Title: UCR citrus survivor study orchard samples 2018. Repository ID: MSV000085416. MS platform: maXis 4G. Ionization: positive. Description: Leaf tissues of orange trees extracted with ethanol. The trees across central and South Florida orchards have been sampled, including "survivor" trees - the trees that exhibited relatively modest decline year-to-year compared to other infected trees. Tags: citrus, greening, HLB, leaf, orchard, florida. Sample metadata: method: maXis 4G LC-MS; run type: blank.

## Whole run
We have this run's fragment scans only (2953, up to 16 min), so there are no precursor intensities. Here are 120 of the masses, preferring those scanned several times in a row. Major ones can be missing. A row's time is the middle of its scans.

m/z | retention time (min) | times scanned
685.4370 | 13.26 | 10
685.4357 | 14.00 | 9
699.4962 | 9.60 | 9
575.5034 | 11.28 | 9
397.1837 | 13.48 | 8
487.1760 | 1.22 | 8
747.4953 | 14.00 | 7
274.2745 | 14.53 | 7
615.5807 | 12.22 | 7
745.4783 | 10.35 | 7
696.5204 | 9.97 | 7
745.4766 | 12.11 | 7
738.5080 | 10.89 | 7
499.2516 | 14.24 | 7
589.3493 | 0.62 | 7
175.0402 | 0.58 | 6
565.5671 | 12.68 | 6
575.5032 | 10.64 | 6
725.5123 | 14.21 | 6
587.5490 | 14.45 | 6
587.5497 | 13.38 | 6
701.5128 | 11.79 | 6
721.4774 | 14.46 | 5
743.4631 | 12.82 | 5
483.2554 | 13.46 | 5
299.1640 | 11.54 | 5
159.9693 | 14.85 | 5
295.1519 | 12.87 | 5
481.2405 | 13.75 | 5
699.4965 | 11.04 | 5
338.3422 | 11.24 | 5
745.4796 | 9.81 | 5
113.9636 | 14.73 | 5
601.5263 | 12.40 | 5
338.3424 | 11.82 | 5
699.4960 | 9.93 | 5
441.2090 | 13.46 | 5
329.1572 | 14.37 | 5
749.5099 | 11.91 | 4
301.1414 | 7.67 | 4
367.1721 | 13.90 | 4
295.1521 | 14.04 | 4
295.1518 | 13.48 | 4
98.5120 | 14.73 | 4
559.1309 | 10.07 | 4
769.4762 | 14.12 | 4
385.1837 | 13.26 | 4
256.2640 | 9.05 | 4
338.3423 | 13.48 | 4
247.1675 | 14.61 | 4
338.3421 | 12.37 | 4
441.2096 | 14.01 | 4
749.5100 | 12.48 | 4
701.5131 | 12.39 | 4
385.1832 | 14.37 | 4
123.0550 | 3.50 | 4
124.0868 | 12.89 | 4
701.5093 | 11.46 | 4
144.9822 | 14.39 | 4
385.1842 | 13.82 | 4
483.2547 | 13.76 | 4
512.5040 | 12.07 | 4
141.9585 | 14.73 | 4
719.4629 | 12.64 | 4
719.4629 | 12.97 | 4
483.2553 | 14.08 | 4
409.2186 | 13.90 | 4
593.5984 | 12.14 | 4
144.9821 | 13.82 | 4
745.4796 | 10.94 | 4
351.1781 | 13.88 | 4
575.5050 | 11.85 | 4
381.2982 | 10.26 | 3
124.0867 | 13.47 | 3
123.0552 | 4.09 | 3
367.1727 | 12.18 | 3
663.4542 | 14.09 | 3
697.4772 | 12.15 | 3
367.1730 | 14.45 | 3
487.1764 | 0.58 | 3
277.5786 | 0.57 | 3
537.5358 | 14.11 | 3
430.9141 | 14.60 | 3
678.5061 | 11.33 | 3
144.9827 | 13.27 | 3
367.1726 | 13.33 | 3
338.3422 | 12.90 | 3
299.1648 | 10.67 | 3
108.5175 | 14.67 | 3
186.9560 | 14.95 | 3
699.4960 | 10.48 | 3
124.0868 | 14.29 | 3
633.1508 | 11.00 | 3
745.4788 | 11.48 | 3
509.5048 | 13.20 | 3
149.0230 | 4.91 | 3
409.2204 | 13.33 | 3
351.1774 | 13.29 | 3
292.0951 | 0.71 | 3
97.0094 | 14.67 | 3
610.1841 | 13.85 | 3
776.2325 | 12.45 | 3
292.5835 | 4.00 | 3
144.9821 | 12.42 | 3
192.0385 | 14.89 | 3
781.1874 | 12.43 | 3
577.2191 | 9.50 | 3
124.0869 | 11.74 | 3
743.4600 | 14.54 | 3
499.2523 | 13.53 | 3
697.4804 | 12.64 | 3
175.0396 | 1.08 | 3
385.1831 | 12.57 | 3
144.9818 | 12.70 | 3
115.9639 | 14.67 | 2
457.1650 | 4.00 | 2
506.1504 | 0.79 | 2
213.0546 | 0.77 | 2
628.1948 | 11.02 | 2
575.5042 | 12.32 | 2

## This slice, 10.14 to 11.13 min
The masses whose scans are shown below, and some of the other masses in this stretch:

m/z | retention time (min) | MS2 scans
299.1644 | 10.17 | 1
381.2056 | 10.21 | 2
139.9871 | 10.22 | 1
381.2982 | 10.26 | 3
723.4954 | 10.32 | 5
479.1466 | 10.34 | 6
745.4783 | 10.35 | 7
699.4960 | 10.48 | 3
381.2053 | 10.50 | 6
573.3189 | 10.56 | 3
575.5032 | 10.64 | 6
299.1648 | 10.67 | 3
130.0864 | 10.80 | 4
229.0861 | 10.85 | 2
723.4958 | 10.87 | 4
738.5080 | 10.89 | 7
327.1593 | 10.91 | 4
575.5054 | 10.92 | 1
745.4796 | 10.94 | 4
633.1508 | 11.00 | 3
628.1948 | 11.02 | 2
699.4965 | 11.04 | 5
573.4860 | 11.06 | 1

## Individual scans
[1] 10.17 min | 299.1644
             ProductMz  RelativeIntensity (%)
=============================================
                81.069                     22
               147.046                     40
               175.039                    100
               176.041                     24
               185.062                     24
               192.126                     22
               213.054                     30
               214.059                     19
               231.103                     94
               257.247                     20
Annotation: Composition C19H23O3+; not identified further.

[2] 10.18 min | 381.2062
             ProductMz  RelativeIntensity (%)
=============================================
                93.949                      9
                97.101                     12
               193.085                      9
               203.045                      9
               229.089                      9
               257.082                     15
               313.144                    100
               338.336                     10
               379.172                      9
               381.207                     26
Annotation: Tentative composition C24H29O4+. Confidence 0.57.
Annotated peaks:
- 97.101 C7H13+
- 193.085 C11H13O3+
- 313.144 C19H21O4+ (C5H8 lost)
- 381.207 C24H29O4+ precursor

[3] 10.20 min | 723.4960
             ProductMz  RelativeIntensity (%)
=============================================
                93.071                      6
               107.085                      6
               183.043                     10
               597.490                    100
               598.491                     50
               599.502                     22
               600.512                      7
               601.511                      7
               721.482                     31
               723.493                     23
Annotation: Likely formula C41H71O8P ([M+H]+, ion C41H72O8P+). Confidence 0.88. Class: Glycerophospholipids.
Annotated peaks:
- 107.085 C8H11+
- 183.043 C5H12O5P+
- 597.490 C39H65O4+
- 599.502 C39H67O4+
- 723.493 C41H72O8P+ precursor

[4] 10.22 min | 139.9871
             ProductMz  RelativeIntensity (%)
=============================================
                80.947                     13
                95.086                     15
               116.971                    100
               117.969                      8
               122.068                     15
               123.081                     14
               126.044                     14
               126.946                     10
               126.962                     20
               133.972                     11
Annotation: Likely inorganic or metal-containing ion. Confidence 0.65.

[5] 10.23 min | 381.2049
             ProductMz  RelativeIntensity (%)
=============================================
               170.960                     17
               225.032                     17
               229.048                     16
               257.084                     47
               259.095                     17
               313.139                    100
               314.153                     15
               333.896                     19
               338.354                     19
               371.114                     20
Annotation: Tentative composition C22H30NaO4+. This scan alone may not settle the call. Some main peaks are unassigned, so the spectrum may be mixed.

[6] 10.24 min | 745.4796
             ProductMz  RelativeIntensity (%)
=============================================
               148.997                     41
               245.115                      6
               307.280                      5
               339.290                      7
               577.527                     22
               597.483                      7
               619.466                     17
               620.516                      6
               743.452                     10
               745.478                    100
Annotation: Tentative composition C41H71NaO8P+. Another ion of the same compound would help confirm this.

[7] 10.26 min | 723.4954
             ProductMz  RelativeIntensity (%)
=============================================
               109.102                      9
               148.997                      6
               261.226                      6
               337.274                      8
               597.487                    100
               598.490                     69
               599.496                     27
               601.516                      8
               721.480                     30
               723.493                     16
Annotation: Likely formula C41H71O8P ([M+H]+, ion C41H72O8P+). Confidence 0.88.
Annotated peaks:
- 109.102 C8H13+
- 337.274 C21H37O3+
- 601.516 C39H69O4+
- 723.493 C41H72O8P+ precursor

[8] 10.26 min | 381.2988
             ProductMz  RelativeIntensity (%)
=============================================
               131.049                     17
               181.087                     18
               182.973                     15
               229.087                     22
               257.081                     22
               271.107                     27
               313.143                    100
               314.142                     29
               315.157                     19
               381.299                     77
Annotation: Tentative composition C21H42NaO4+. Another ion of the same compound would help confirm this. Some main peaks are unassigned, so the spectrum may be mixed.

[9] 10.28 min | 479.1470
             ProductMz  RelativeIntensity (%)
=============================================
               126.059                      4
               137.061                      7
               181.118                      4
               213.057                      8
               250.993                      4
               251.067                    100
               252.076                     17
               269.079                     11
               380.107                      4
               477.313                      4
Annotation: Composition C28H24NaO6+; not identified further. This scan alone may not settle the call. Confidence 0.97.
Annotated peaks:
- 251.067 C14H12NaO3+
- 252.076 C14H13NaO3+•
- 269.079 C14H14NaO4+

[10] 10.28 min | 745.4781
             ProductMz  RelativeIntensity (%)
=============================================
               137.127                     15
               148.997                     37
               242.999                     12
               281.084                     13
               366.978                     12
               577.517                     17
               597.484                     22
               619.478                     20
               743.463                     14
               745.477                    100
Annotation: Formula: undetermined. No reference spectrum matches.

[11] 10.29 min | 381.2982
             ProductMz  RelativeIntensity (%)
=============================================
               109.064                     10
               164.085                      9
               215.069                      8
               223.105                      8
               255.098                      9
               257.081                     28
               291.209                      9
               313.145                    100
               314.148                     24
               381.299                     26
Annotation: Composition C21H42NaO4+; not identified further. Another ion of the same compound would help confirm this. Some main peaks are unassigned, so the spectrum may be mixed.

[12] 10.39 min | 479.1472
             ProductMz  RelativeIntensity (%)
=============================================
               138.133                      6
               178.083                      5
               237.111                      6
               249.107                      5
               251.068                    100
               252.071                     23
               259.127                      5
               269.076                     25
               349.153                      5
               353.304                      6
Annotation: Composition C28H24NaO6+; not identified further. This scan alone may not settle the call. Confidence 0.97.
Annotated peaks:
- 237.111 C13H17O4+
- 251.068 C14H12NaO3+

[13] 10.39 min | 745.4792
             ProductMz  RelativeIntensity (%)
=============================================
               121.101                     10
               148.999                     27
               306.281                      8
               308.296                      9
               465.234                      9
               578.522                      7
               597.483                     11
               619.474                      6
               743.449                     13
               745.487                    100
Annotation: Small ions: 121.101 C9H13+. Formula: undetermined. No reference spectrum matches.

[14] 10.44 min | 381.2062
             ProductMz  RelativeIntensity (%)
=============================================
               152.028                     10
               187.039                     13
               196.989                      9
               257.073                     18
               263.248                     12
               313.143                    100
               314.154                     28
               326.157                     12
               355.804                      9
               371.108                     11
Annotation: Tentative composition C24H29O4+. Confidence 0.57.
Annotated peaks:
- 187.039 C11H7O3+
- 313.143 C19H21O4+ (C5H8 lost)

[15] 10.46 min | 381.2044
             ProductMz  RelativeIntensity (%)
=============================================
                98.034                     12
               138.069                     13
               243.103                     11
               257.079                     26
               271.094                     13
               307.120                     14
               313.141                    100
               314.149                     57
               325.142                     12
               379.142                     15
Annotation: Tentative composition C22H30NaO4+. Confidence 0.54.
Annotated peaks:
- 243.103 C15H15O3+
- 257.079 C13H14NaO4+
- 271.094 C14H16NaO4+
- 313.141 C17H22NaO4+ (C5H8 lost)
- 314.149 C17H23NaO4+•
- 325.142 C18H22NaO4+ (C4H8 lost)

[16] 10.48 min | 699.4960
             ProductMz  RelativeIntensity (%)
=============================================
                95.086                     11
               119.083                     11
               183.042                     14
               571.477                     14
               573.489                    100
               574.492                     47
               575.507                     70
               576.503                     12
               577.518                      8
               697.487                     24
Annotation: Likely CCC=CCC=CCC=CCCCCCCCC(=O)OC(COC(=O)CCCCCCCCCCCCCCC)COP(=O)(O)OCC or a close isomer (C39H71O8P, [M+H]+). Confidence 0.74. Class: Glycerophospholipids.
Annotated peaks:
- 95.086 C7H11+
- 183.042 C5H12O5P+
- 573.489 C37H65O4+
- 577.518 C37H69O4+
Possible structures for C39H71O8P [M+H]+ (probability):
- CCC=CCC=CCC=CCCCCCCCC(=O)OC(COC(=O)CCCCCCCCCCCCCCC)COP(=O)(O)OCC, p=13%
- CCCC=CCC=CCCCCCCCC(=O)OC(COC(=O)CCCCCCCC=CCCCCCCCC)COP(=O)(O)OCC, p=11%
- CCCCC=CCC=CCCCCCCCC(=O)OC(COC(=O)CCCCCCCC=CCCCCCCC)COP(=O)(O)OCC, p=10%
- CCCC=CCCCCCCCC(=O)OCC(COP(=O)(O)OCC)OC(=O)CCCCCCCCCC=CCC=CCCCCCC, p=7%
- CCCCCC=CCC=CCCCCCCCC(=O)OC(COC(=O)CCCCCCCC=CCCCCCC)COP(=O)(O)OCC, p=6%
- something else, p=53%

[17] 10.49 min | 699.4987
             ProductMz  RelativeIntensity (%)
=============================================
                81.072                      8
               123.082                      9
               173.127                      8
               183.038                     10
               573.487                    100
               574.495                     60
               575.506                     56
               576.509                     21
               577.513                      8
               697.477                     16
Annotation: Likely formula C39H71O8P ([M+H]+, ion C39H72O8P+). Confidence 0.74.
Annotated peaks:
- 573.487 C37H65O4+
- 574.495 C37H66O4+•
- 575.506 C37H67O4+
Possible structures for C39H71O8P [M+H]+ (probability):
- CCC=CCC=CCC=CCCCCCCCC(=O)OC(COC(=O)CCCCCCCCCCCCCCC)COP(=O)(O)OCC, p=9%
- CCCC=CCC=CCCCCCCCC(=O)OC(COC(=O)CCCCCCCC=CCCCCCCCC)COP(=O)(O)OCC, p=8%
- CCCCC=CCC=CCCCCCCCC(=O)OC(COC(=O)CCCCCCCC=CCCCCCCC)COP(=O)(O)OCC, p=6%
- CCC=CCC=CCC=CCCCCCCCCCC(=O)OC(COC(=O)CCCCCCCCCCCCC)COP(=O)(O)OCC, p=5%
- CCCCCC=CCC=CCCCCCCCC(=O)OC(COC(=O)CCCCCCCC=CCCCCCC)COP(=O)(O)OCC, p=4%
- something else, p=68%

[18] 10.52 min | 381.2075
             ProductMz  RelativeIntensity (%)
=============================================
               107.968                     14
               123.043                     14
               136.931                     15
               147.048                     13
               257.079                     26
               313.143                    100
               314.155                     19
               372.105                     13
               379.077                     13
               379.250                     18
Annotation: Tentative composition C24H29O4+. This scan alone may not settle the call. Some main peaks are unassigned, so the spectrum may be mixed.

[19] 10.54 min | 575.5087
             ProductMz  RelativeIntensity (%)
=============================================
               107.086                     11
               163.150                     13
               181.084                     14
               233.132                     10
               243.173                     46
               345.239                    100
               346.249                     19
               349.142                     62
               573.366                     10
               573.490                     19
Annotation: Small ions: 107.086 C8H11+. Formula: undetermined. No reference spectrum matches.

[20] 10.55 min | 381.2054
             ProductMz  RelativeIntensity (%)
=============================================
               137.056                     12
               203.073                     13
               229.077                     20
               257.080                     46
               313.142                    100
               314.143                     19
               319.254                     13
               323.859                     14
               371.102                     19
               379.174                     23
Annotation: Tentative composition C24H29O4+. This scan alone may not settle the call.

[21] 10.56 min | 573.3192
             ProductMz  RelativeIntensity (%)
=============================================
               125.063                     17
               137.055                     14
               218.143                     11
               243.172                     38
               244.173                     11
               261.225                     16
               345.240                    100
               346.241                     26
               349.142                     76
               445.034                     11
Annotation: Formula: undetermined. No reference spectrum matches.

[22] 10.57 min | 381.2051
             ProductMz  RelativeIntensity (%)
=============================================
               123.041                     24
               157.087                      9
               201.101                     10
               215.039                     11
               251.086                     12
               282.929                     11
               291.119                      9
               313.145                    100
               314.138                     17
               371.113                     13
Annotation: Likely formula C24H28O4 ([M+H]+, ion C24H29O4+). This scan alone may not settle the call. Confidence 0.80.
Annotated peaks:
- 313.145 C19H21O4+ (C5H8 lost)
Possible structures for C24H28O4 [M+H]+ (probability):
- Ponfolin, C=CC(C)(C)Oc1c2c(c(C(C)(C)C=C)c3oc(=O)ccc13)OC(C)(C)C=C2, p=34%
- Clausarin, C=CC(C)(C)c1cc2c(O)c3c(c(C(C)(C)C=C)c2oc1=O)OC(C)(C)C=C3, p=4%
- something else, p=62%

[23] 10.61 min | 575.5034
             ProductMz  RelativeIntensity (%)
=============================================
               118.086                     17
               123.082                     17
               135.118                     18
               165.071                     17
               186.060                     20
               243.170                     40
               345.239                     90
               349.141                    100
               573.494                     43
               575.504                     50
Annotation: Small ions: 118.086 C5H12NO2+. Formula: undetermined. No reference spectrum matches.

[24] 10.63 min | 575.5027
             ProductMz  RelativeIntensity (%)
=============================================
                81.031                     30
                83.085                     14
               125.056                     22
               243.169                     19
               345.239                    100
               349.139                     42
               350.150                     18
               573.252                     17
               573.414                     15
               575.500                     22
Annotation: Small ions: 83.085 C6H11+. Formula: undetermined. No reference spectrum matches.

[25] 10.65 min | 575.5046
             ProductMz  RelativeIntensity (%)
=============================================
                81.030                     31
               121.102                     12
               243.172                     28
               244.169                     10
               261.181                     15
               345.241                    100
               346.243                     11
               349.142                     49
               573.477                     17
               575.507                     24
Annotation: Small ions: 121.102 C9H13+. Formula: undetermined. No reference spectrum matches.

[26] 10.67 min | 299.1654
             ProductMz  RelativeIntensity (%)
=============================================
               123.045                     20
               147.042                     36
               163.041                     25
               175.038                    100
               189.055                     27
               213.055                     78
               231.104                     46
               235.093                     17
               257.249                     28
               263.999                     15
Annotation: Likely formula C19H22O3 ([M+H]+, ion C19H23O3+). Some main peaks are unassigned, so the spectrum may be mixed.

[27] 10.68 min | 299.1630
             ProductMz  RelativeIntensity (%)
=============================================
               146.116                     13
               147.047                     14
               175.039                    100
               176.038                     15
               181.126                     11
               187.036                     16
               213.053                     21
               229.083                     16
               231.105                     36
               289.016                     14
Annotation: Tentative composition C19H23O3+.

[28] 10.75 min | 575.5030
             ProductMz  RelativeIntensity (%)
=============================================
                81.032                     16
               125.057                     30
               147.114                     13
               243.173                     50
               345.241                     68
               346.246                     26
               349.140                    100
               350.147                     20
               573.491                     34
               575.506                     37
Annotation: Tentative composition C37H67O4+. This spectrum alone may not be enough to confirm it. Some main peaks are unassigned, so the spectrum may be mixed.

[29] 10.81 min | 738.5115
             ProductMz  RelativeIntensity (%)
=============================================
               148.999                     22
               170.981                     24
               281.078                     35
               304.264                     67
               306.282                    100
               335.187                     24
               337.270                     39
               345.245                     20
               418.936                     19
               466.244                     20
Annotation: Tentative composition C41H73NO8P+. This scan alone may not settle the call.

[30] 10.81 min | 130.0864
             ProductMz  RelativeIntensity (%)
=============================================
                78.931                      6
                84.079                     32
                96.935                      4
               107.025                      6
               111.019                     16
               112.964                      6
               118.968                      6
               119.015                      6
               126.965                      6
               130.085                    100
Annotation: Composition C6H12NO2+; not identified further.

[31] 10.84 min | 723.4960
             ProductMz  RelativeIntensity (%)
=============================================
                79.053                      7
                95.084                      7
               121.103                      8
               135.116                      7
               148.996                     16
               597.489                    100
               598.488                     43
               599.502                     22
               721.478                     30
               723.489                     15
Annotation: Likely formula C41H71O8P ([M+H]+, ion C41H72O8P+). Confidence 0.89.
Annotated peaks:
- 79.053 C6H7+
- 135.116 C10H15+
- 597.489 C39H65O4+
- 599.502 C39H67O4+
- 723.489 C41H72O8P+ precursor

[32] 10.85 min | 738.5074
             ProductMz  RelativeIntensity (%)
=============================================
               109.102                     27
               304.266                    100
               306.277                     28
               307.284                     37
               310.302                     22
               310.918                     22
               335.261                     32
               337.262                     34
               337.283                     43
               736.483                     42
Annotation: Tentative composition C41H73NO8P+. This scan alone may not settle the call.

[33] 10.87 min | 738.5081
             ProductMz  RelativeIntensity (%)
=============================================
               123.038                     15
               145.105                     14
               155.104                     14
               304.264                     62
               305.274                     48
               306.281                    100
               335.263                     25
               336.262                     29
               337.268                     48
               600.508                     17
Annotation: Tentative composition C41H73NO8P+. This scan alone may not settle the call.

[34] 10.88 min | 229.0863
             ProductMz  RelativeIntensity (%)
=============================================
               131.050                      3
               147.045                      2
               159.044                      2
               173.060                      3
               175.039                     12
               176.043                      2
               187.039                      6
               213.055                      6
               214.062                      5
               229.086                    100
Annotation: Likely formula C14H12O3 ([M+H]+, ion C14H13O3+). Confidence 0.97.
Annotated peaks:
- 131.050 C9H7O+ (C5H6O2 lost)
- 147.045 C9H7O2+ (C5H6O lost)
- 159.044 C10H7O2+ (C4H6O lost)
- 173.060 C11H9O2+ (C3H4O lost)
- 175.039 C10H7O3+ (C4H6 lost)
- 187.039 C11H7O3+ (C3H6 lost)
- 213.055 C13H9O3+ (CH4 lost)
- 214.062 C13H10O3+•
- 229.086 C14H13O3+ precursor
Possible structures for C14H12O3 [M+H]+ (probability):
- Seselin, CC1(C)C=Cc2c(ccc3ccc(=O)oc23)O1, p=19%
- Xanthyletin, CC1(C)C=Cc2cc3ccc(=O)oc3cc2O1, p=11%
- something else, p=70%

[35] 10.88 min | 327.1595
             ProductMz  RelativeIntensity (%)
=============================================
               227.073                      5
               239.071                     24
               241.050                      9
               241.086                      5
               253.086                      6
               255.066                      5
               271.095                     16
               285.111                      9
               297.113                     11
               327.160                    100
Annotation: Likely formula C20H22O4 ([M+H]+, ion C20H23O4+). Confidence 0.95.
Annotated peaks:
- 239.071 C15H11O3+ (C5H12O lost)
- 241.050 C14H9O4+ (C6H14 lost)
- 241.086 C15H13O3+ (C5H10O lost)
- 253.086 C16H13O3+ (C4H10O lost)
- 255.066 C15H11O4+ (C5H12 lost)
- 285.111 C17H17O4+ (C3H6 lost)
- 297.113 C18H17O4+ (C2H6 lost)
- 327.160 C20H23O4+ precursor
Possible structures for C20H22O4 [M+H]+ (probability):
- Dentatin, C=CC(C)(C)c1c2c(c(OC)c3ccc(=O)oc13)C=CC(C)(C)O2, p=29%
- C=CC(C)(C)c1c(OC)c2c(c3ccc(=O)oc13)OC(C)(C)C=C2, p=17%
- something else, p=54%

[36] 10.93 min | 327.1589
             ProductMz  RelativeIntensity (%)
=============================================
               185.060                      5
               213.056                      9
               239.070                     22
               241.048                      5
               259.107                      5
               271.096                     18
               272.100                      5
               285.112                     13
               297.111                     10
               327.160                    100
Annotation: Likely formula C20H22O4 ([M+H]+, ion C20H23O4+). Confidence 0.95.
Annotated peaks:
- 185.060 C12H9O2+
- 239.070 C15H11O3+ (C5H12O lost)
- 241.048 C14H9O4+ (C6H14 lost)
- 271.096 C16H15O4+ (C4H8 lost)
- 285.112 C17H17O4+ (C3H6 lost)
- 297.111 C18H17O4+ (C2H6 lost)
- 327.160 C20H23O4+ precursor
Possible structures for C20H22O4 [M+H]+ (probability):
- Dentatin, C=CC(C)(C)c1c2c(c(OC)c3ccc(=O)oc13)C=CC(C)(C)O2, p=29%
- C=CC(C)(C)c1c(OC)c2c(c3ccc(=O)oc13)OC(C)(C)C=C2, p=17%
- something else, p=54%

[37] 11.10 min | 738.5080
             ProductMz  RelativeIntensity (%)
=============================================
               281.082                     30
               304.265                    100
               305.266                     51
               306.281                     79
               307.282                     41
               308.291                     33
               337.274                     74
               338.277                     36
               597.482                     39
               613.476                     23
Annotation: Tentative composition C41H73NO8P+. This scan alone may not settle the call.

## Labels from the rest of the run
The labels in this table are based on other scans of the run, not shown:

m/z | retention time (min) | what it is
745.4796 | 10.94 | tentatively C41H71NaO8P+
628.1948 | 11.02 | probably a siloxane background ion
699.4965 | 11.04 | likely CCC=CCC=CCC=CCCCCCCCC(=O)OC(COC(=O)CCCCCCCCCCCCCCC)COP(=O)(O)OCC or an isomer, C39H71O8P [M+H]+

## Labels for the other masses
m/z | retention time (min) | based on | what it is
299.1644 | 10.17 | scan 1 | probably C19H23O3+
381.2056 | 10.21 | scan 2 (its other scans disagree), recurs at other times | tentatively C24H29O4+ (perhaps background, or a peak's tail)
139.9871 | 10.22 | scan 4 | probably an inorganic or metal-containing ion
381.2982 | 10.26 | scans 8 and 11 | tentatively C21H42NaO4+ (the spectrum may be mixed)
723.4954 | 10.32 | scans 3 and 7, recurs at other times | probably C41H71O8P [M+H]+ (perhaps background, or a peak's tail)
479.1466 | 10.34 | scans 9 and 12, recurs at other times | probably C28H24NaO6+ (perhaps background, or a peak's tail)
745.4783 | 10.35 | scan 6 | tentatively C41H71NaO8P+
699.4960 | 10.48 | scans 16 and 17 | likely CCC=CCC=CCC=CCCCCCCCC(=O)OC(COC(=O)CCCCCCCCCCCCCCC)COP(=O)(O)OCC or an isomer, C39H71O8P [M+H]+
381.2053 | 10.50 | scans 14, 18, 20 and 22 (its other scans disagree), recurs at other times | probably C24H28O4 [M+H]+ (perhaps background, or a peak's tail)
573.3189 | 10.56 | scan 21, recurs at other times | no label (perhaps background, or a peak's tail)
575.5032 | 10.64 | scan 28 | tentatively C37H67O4+ (the spectrum may be mixed)
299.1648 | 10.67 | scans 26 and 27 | probably C19H22O3 [M+H]+ (the spectrum may be mixed)
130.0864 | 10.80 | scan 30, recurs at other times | probably C6H12NO2+ (perhaps background, or a peak's tail)
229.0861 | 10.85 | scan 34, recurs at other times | probably C14H12O3 [M+H]+ (perhaps background, or a peak's tail)
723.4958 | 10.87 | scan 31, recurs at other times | probably C41H71O8P [M+H]+ (perhaps background, or a peak's tail)
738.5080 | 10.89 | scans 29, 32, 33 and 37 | tentatively C41H73NO8P+
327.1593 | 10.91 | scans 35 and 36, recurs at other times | probably C20H22O4 [M+H]+ (perhaps background, or a peak's tail)
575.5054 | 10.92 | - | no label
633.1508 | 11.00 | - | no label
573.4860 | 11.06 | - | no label